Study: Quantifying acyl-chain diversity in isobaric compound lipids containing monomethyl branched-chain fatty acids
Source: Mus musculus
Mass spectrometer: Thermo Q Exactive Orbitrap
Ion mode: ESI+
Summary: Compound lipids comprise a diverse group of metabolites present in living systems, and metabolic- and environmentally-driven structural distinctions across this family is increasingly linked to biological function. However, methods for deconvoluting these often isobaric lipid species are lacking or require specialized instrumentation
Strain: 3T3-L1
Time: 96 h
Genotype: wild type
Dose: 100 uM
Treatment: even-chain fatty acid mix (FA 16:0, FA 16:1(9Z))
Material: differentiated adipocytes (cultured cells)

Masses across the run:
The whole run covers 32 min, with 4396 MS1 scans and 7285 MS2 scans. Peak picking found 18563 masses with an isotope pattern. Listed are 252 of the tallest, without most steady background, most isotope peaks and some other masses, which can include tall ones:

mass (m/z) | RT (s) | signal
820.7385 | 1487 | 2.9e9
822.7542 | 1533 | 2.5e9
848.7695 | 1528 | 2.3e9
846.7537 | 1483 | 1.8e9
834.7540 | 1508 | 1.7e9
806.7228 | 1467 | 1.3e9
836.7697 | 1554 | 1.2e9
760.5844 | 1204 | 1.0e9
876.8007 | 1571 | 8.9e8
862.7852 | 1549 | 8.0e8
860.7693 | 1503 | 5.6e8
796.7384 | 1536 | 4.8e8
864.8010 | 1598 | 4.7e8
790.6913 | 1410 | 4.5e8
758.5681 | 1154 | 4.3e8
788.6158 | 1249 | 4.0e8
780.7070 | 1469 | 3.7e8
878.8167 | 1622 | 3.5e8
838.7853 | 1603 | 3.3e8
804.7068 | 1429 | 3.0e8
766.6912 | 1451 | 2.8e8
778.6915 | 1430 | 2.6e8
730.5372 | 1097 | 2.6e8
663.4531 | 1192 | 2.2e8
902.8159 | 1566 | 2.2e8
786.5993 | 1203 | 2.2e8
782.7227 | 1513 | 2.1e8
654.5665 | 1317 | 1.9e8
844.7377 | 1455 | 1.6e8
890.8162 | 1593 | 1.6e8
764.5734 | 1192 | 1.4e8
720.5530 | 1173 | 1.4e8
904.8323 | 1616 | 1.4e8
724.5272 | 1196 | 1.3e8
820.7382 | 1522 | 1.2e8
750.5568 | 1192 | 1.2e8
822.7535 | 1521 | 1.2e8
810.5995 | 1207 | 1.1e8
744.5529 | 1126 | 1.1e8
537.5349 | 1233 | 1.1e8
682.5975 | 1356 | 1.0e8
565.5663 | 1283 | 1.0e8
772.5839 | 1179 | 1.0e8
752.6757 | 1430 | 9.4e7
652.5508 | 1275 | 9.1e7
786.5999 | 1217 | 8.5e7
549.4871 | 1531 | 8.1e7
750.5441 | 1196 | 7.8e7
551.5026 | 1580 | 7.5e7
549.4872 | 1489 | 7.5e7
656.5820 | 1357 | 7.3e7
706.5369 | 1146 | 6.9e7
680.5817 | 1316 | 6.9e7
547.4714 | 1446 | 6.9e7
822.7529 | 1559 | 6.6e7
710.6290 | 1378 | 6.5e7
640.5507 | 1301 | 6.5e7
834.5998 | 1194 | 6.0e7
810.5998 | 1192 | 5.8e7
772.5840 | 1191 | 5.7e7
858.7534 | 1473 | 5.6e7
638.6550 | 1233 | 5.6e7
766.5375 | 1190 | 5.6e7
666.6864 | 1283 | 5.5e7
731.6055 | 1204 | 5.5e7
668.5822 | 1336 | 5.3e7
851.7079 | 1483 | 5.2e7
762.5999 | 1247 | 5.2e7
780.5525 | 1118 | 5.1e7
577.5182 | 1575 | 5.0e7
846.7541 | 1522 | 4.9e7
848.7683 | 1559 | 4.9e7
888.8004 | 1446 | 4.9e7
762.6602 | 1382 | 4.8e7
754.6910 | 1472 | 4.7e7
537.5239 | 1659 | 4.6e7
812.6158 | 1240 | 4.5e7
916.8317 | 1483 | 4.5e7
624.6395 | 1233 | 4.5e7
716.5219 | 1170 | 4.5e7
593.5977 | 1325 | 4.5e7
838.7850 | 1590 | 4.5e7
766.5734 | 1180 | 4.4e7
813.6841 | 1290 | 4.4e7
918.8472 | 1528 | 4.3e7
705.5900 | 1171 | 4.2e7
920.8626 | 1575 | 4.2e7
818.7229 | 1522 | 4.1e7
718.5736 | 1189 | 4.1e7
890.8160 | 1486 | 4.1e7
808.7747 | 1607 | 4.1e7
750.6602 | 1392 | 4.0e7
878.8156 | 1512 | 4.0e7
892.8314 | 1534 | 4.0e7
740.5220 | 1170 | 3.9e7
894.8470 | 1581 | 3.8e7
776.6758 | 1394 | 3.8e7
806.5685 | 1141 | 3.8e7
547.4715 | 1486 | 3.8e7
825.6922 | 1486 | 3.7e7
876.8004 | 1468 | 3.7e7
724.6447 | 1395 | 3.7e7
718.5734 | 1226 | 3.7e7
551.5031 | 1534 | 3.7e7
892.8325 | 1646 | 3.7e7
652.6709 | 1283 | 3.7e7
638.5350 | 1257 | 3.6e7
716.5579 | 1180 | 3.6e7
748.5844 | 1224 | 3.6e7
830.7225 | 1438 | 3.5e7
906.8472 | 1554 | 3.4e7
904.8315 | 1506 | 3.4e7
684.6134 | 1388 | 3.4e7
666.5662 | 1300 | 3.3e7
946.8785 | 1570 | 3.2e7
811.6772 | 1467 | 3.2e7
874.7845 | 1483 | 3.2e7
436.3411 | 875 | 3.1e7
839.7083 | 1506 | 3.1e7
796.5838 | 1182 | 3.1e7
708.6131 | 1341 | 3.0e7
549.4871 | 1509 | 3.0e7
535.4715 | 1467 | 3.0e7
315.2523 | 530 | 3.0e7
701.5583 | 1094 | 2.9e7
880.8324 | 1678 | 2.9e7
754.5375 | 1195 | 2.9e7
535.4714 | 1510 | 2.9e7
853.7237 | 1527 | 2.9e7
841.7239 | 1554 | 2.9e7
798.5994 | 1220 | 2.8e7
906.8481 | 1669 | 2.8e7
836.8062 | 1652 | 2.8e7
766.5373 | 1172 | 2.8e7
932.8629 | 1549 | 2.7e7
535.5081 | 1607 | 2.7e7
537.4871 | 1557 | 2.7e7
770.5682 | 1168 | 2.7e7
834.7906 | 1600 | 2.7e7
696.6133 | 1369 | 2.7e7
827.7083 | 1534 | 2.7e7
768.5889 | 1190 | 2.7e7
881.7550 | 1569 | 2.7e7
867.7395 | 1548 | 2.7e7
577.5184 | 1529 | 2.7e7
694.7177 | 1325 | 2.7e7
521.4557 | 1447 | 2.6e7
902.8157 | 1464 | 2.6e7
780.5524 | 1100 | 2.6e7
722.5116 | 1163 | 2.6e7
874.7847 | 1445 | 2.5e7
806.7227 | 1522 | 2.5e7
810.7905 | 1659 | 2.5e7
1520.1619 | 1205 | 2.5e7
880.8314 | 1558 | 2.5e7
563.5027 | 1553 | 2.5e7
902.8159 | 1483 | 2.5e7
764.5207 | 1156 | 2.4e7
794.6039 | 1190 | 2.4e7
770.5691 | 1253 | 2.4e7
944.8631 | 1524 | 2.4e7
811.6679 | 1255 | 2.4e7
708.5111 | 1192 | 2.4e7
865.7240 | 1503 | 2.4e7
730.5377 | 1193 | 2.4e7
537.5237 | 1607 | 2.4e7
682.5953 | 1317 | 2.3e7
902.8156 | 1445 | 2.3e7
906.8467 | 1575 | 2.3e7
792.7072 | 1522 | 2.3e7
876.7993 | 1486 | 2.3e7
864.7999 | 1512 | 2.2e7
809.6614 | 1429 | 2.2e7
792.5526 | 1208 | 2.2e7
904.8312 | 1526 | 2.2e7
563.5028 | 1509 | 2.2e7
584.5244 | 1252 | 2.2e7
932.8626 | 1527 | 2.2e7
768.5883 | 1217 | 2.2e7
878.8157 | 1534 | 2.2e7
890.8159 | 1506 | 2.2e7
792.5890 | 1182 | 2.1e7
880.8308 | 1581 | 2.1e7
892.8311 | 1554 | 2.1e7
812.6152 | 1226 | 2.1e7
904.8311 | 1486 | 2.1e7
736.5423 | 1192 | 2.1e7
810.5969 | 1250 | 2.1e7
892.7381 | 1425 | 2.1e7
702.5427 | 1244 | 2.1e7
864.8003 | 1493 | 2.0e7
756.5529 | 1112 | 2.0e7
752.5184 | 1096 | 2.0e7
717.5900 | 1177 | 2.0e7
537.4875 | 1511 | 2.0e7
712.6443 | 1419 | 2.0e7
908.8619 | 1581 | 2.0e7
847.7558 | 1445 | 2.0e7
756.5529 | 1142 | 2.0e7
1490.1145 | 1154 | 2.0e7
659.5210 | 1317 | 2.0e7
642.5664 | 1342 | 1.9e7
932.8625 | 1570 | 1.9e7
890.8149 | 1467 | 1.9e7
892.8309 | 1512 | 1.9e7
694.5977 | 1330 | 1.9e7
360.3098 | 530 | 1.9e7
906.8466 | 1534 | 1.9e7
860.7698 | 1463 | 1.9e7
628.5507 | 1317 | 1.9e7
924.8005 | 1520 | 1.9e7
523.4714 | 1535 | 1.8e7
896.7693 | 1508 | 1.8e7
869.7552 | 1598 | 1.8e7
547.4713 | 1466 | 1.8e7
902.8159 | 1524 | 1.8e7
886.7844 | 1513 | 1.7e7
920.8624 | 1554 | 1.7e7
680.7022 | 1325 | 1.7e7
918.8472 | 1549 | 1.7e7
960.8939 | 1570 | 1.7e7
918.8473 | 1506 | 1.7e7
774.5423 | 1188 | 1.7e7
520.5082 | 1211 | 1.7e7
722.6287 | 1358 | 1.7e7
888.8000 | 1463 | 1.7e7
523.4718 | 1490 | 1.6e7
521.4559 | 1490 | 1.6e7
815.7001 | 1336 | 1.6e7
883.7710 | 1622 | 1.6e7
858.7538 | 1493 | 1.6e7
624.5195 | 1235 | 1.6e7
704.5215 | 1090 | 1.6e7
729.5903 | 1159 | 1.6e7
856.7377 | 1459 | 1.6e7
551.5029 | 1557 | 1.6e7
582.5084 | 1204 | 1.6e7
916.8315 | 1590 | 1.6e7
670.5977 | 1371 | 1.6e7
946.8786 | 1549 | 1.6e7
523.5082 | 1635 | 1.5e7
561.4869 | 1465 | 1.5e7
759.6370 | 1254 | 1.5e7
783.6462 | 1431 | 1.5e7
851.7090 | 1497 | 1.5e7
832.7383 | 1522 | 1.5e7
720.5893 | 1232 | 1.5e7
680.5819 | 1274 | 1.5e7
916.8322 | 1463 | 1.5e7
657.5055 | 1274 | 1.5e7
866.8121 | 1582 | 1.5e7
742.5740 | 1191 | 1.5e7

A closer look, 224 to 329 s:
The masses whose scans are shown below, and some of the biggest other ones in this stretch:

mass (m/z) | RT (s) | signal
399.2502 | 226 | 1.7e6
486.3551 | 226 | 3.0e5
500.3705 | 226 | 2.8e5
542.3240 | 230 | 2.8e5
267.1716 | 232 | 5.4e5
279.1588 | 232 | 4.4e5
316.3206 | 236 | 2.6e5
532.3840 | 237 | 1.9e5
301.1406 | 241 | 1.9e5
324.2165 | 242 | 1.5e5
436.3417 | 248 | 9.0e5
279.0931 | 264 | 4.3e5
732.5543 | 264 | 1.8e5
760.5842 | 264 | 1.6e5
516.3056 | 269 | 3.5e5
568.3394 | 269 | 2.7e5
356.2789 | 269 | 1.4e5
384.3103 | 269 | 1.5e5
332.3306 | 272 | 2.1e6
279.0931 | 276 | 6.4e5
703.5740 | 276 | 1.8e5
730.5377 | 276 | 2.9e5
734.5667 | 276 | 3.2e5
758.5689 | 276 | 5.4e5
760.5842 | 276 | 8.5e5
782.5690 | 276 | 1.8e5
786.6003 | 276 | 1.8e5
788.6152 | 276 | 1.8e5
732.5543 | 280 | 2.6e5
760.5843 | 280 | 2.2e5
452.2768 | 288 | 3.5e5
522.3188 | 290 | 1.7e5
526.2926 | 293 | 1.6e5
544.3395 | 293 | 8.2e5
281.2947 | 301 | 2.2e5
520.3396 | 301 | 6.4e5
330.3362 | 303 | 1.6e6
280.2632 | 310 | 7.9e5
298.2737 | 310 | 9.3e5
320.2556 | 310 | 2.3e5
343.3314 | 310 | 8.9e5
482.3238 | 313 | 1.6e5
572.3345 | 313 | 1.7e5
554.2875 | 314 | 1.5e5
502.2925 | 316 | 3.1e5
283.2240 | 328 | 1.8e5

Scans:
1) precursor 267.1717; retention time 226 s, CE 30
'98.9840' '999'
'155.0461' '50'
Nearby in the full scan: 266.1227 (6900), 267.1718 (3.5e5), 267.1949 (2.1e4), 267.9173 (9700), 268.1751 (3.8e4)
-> [M+H]+ of C12H27O4P, probably Tributyl phosphate, CCCCOP(=O)(OCCCC)OCCCC.
Possible structures for C12H27O4P [M+H]+ (probability):
- Tributyl phosphate, CCCCOP(=O)(OCCCC)OCCCC: 0.80
- Triisobutyl phosphate, CC(C)COP(=O)(OCC(C)C)OCC(C)C: 0.04
- not listed: 0.16
Peaks:
- 155.0461 C4H12O4P+ loss of C8H16
- 98.9840 H4O4P+ loss of C12H24

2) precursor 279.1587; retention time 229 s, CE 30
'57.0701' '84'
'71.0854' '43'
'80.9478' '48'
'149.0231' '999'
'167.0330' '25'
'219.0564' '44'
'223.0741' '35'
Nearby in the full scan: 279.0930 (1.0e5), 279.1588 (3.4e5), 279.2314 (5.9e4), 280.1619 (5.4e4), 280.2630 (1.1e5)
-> Likely Dibutyl phthalate, CCCCOC(=O)c1ccccc1C(=O)OCCCC or a close isomer (C16H22O4, [M+H]+).
Peaks:
- 149.0231 C8H5O3+ loss of C8H18O
- 71.0854 C5H11+
- 57.0701 C4H9+

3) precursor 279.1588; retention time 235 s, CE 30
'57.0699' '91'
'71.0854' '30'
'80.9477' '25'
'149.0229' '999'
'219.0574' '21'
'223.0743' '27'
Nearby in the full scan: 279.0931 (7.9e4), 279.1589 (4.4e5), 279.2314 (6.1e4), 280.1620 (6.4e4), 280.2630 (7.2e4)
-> Tentatively MEHP, CCCCC(CC)COC(=O)c1ccccc1C(=O)O (C16H22O4, [M+H]+).
Possible structures for C16H22O4 [M+H]+ (probability):
- MEHP, CCCCC(CC)COC(=O)c1ccccc1C(=O)O: 0.65
- Octyl hydrogen phthalate, CCCCCCCCOC(=O)c1ccccc1C(=O)O: 0.04
- not listed: 0.31
Peaks:
- 149.0229 C8H5O3+ loss of C8H18O
- 57.0699 C4H9+

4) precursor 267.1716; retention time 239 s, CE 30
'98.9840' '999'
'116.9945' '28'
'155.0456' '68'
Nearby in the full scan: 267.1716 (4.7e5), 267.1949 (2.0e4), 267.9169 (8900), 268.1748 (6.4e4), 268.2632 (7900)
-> [M+H]+ of C12H27O4P: Tributyl phosphate, CCCCOP(=O)(OCCCC)OCCCC.
Possible structures for C12H27O4P [M+H]+ (probability):
- Tributyl phosphate, CCCCOP(=O)(OCCCC)OCCCC: 0.91
- not listed: 0.09
Peaks:
- 155.0456 C4H12O4P+ loss of C8H16
- 98.9840 H4O4P+ loss of C12H24

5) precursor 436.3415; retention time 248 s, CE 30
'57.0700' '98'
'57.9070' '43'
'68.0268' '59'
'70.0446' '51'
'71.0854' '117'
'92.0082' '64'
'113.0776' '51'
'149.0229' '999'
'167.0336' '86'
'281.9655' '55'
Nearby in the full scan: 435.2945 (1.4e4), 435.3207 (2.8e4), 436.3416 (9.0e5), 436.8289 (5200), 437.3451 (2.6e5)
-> C26H46NO4+; most likely C26H42O4 as [M+NH4]+. No structure assigned.
Possible structures for C26H42O4 [M+NH4]+ (probability):
- Dinonyl phthalate, CCCCCCCCCOC(=O)c1ccccc1C(=O)OCCCCCCCCC: 0.11
- Octyl decyl phthalate, CCCCCCCCCCOC(=O)c1ccccc1C(=O)OCCCCCCCC: 0.05
- 1-O-heptyl 2-O-undecyl benzene-1,2-dicarboxylate, CCCCCCCCCCCOC(=O)c1ccccc1C(=O)OCCCCCCC: 0.04
- bis(2-ethylheptyl) benzene-1,2-dicarboxylate, CCCCCC(CC)COC(=O)c1ccccc1C(=O)OCC(CC)CCCCC: 0.03
- not listed: 0.77
Peaks:
- 167.0336 C8H7O4+
- 149.0229 C8H5O3+
- 71.0854 C5H11+
- 57.0700 C4H9+

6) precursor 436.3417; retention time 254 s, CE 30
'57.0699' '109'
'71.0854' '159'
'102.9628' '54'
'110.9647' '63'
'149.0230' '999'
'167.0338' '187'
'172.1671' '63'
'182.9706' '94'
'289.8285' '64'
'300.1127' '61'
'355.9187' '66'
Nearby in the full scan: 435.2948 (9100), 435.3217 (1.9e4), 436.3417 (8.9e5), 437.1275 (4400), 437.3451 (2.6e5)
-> C26H46NO4+; most likely C26H42O4 as [M+NH4]+. No structure assigned.
Possible structures for C26H42O4 [M+NH4]+ (probability):
- Dinonyl phthalate, CCCCCCCCCOC(=O)c1ccccc1C(=O)OCCCCCCCCC: 0.11
- Octyl decyl phthalate, CCCCCCCCCCOC(=O)c1ccccc1C(=O)OCCCCCCCC: 0.05
- 1-O-heptyl 2-O-undecyl benzene-1,2-dicarboxylate, CCCCCCCCCCCOC(=O)c1ccccc1C(=O)OCCCCCCC: 0.04
- bis(2-ethylheptyl) benzene-1,2-dicarboxylate, CCCCCC(CC)COC(=O)c1ccccc1C(=O)OCC(CC)CCCCC: 0.03
- not listed: 0.77
Peaks:
- 167.0338 C8H7O4+
- 149.0230 C8H5O3+
- 71.0854 C5H11+
- 57.0699 C4H9+

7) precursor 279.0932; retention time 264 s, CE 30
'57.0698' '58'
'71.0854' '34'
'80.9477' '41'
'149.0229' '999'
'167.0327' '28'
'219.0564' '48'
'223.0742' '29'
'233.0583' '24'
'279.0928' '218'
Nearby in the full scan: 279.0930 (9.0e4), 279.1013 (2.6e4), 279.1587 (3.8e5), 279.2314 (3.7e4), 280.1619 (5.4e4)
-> Ion formula C18H16OP+; adduct and structure open. A better scan would help confirm this. Much of the strong signal is not assigned to this ion. The spectrum may be mixed.

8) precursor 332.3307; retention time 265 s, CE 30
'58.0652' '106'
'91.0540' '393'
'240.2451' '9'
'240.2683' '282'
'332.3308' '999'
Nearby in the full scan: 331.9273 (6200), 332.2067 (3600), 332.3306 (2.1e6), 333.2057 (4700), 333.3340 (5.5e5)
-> Ion formula C23H42N+; adduct and structure open.
Peaks:
- 332.3308 C23H42N+ precursor
- 240.2683 C16H34N+ loss of C7H8
- 91.0540 C7H7+
- 58.0652 C3H8N+

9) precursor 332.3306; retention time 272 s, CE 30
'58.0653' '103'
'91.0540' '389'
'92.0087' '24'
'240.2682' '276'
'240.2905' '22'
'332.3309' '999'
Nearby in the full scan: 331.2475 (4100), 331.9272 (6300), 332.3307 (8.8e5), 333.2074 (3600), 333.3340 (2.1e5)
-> Ion formula C23H42N+; adduct and structure open.
Peaks:
- 332.3309 C23H42N+ precursor
- 240.2682 C16H34N+ loss of C7H8
- 91.0540 C7H7+
- 58.0653 C3H8N+

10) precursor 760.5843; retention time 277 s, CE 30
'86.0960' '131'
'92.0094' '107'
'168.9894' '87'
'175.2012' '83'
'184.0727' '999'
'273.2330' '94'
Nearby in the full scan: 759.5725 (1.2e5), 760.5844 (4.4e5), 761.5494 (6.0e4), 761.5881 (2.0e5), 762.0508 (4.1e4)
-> PC 34:1, C42H82NO8P, [M+H]+; phosphatidylcholine by its class-specific fragments.
Peaks:
- 184.0727 C5H15NO4P+
- 168.9894 C3H6O6P+
- 86.0960 C5H12N+

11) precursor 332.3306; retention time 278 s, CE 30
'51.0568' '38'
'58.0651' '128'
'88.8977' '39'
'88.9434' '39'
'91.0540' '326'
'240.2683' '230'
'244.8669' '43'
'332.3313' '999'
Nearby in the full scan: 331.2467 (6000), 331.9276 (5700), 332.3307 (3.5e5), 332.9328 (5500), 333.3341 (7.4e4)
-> Benzyl-dimethyl-tetradecylammonium, CCCCCCCCCCCCCC[N+](C)(C)Cc1ccccc1 or a close isomer (C23H42N, [M]+). Class: Benzene and substituted derivatives.
Peaks:
- 332.3313 C23H42N+ precursor
- 240.2683 C16H34N+ loss of C7H8
- 91.0540 C7H7+
- 58.0651 C3H8N+

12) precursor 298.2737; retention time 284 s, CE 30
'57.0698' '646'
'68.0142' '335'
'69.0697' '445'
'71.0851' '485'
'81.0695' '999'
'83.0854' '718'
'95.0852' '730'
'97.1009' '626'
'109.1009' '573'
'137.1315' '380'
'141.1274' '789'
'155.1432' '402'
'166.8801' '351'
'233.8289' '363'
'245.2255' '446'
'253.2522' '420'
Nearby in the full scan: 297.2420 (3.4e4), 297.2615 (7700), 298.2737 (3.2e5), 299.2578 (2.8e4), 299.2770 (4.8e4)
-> Ion formula C18H36NO2+; adduct and structure open.
Peaks:
- 253.2522 C17H33O+ loss of CH3NO
- 245.2255 C18H29+ loss of 2 H2O + NH3
- 155.1432 C10H19O+ loss of C8H17NO
- 141.1274 C9H17O+ loss of C9H19NO
- 137.1315 C10H17+ loss of C8H19NO2
- 109.1009 C8H13+ loss of C10H23NO2
- 97.1009 C7H13+
- 95.0852 C7H11+
- 83.0854 C6H11+
- 81.0695 C6H9+
- 71.0851 C5H11+
- 69.0697 C5H9+
- 57.0698 C4H9+

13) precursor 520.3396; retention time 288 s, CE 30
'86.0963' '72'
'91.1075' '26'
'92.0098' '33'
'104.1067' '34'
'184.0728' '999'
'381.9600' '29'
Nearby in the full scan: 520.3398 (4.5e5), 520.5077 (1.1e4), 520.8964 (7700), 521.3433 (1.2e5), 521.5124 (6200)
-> [M+H]+ of LPC 18:2, C26H50NO7P (rule-based lipid annotation). The chain is known only by its carbons and double bonds.
Peaks:
- 184.0728 C5H15NO4P+
- 86.0963 C5H12N+

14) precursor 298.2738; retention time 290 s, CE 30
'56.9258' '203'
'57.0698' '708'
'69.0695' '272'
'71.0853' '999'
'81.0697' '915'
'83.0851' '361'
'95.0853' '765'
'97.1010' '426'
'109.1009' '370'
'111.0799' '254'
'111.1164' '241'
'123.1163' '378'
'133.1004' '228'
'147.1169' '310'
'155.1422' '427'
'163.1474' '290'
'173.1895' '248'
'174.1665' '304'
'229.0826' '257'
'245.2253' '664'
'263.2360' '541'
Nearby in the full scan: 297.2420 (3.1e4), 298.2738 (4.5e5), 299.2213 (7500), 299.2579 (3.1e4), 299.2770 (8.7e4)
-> Ion formula C18H36NO2+; adduct and structure open.
Peaks:
- 263.2360 C18H31O+ loss of H2O + NH3
- 245.2253 C18H29+ loss of 2 H2O + NH3
- 173.1895 C11H25O+ loss of C7H11NO
- 163.1474 C12H19+
- 155.1422 C10H19O+ loss of C8H17NO
- 147.1169 C11H15+
- 133.1004 C10H13+
- 123.1163 C9H15+ loss of C9H21NO2
- 111.1164 C8H15+ loss of C10H21NO2
- 111.0799 C7H11O+ loss of C11H25NO
- 109.1009 C8H13+ loss of C10H23NO2
- 97.1010 C7H13+
- 95.0853 C7H11+
- 83.0851 C6H11+
- 81.0697 C6H9+
- 71.0853 C5H11+
- 69.0695 C5H9+
- 57.0698 C4H9+

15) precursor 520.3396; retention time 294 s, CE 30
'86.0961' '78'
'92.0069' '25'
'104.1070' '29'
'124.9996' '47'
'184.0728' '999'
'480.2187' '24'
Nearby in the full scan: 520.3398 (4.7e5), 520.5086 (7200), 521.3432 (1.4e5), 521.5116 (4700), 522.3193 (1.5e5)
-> [M+H]+ of LPC 18:2, C26H50NO7P (rule-based lipid annotation). Double-bond position and branching are not determined.
Peaks:
- 184.0728 C5H15NO4P+
- 124.9996 C2H6O4P+
- 86.0961 C5H12N+

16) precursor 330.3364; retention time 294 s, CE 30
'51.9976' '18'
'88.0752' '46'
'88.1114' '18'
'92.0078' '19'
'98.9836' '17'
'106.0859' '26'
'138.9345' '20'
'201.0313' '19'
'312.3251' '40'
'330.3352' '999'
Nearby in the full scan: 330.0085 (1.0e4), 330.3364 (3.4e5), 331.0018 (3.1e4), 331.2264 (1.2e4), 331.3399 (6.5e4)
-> Ion formula C20H44NO2+; adduct and structure open.
Peaks:
- 330.3352 C20H44NO2+ precursor
- 312.3251 C20H42NO+ loss of H2O

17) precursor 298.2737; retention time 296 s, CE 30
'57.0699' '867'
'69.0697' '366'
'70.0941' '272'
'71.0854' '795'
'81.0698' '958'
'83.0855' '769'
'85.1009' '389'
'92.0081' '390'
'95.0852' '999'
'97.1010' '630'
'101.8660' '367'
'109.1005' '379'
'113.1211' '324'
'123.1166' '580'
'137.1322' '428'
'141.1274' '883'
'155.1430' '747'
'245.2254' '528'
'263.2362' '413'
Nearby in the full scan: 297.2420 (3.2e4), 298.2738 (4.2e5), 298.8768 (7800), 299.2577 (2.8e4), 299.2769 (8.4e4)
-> Ion formula C18H36NO2+; adduct and structure open.
Peaks:
- 263.2362 C18H31O+ loss of H2O + NH3
- 245.2254 C18H29+ loss of 2 H2O + NH3
- 155.1430 C10H19O+ loss of C8H17NO
- 141.1274 C9H17O+ loss of C9H19NO
- 137.1322 C10H17+ loss of C8H19NO2
- 123.1166 C9H15+ loss of C9H21NO2
- 109.1005 C8H13+ loss of C10H23NO2
- 97.1010 C7H13+
- 95.0852 C7H11+
- 85.1009 C6H13+
- 83.0855 C6H11+
- 81.0698 C6H9+
- 71.0854 C5H11+
- 69.0697 C5H9+
- 57.0699 C4H9+

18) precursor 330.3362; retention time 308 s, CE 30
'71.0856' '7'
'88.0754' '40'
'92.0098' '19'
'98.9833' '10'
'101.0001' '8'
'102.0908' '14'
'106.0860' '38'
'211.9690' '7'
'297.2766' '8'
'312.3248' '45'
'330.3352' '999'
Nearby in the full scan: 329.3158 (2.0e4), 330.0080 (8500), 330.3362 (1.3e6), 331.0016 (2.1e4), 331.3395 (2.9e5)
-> Ion formula C20H44NO2+; adduct and structure open.
Peaks:
- 330.3352 C20H44NO2+ precursor
- 312.3248 C20H42NO+ loss of H2O
- 71.0856 C5H11+

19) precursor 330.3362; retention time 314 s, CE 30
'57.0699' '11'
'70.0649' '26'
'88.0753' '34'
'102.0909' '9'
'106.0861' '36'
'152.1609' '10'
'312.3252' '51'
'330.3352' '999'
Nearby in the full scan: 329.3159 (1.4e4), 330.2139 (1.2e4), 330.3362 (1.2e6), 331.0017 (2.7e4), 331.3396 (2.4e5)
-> Ion formula C20H44NO2+; adduct and structure open.
Peaks:
- 330.3352 C20H44NO2+ precursor
- 312.3252 C20H42NO+ loss of H2O
- 57.0699 C4H9+

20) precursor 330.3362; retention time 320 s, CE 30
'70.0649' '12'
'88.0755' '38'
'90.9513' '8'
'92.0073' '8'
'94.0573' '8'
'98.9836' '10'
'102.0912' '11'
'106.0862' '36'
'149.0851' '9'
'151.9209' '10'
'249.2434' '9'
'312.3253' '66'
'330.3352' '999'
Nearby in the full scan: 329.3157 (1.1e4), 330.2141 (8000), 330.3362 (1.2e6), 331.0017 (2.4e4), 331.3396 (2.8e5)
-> Ion formula C20H44NO2+; adduct and structure open.
Peaks:
- 330.3352 C20H44NO2+ precursor
- 312.3253 C20H42NO+ loss of H2O

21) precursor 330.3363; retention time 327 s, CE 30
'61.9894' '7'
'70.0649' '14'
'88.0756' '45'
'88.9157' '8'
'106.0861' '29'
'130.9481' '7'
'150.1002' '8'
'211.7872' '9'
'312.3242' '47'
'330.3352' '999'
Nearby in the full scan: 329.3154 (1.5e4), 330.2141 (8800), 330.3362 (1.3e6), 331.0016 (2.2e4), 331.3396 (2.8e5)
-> Ion formula C20H44NO2+; adduct and structure open.
Peaks:
- 330.3352 C20H44NO2+ precursor
- 312.3242 C20H42NO+ loss of H2O

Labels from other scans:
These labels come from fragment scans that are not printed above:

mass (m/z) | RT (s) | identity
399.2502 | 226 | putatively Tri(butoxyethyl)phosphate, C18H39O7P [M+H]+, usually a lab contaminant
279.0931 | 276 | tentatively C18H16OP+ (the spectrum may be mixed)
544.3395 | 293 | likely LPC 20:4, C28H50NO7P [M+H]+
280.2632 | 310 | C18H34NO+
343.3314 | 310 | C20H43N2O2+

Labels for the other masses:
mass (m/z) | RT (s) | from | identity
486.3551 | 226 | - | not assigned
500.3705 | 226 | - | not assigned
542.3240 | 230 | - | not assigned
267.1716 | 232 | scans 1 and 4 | likely Tributyl phosphate, C12H27O4P [M+H]+, usually a lab contaminant
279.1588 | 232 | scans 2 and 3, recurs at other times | likely Dibutyl phthalate or an isomer, C16H22O4 [M+H]+, usually a lab contaminant (perhaps background, or a peak's tail)
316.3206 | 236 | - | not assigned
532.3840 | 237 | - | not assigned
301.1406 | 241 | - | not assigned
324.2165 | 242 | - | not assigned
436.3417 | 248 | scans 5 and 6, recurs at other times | probably C26H42O4 [M+NH4]+ (perhaps background, or a peak's tail)
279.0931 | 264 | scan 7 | probably C18H16OP+ (the spectrum may be mixed)
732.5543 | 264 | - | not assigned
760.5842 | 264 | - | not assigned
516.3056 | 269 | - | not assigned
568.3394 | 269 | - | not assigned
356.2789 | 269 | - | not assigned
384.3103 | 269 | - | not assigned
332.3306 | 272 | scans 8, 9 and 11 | Benzyl-dimethyl-tetradecylammonium or an isomer, C23H42N [M]+, usually a lab contaminant
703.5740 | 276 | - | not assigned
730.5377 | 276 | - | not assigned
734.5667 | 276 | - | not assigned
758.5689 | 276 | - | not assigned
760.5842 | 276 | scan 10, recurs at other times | PC 34:1, C42H82NO8P [M+H]+ (perhaps background, or a peak's tail)
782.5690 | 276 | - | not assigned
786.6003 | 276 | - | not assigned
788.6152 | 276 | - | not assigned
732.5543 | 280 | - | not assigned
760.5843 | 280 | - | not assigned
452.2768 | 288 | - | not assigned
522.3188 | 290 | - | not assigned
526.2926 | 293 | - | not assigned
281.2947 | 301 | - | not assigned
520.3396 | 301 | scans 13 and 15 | LPC 18:2, C26H50NO7P [M+H]+
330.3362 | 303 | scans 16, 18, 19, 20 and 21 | C20H44NO2+
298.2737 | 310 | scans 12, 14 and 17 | C18H36NO2+
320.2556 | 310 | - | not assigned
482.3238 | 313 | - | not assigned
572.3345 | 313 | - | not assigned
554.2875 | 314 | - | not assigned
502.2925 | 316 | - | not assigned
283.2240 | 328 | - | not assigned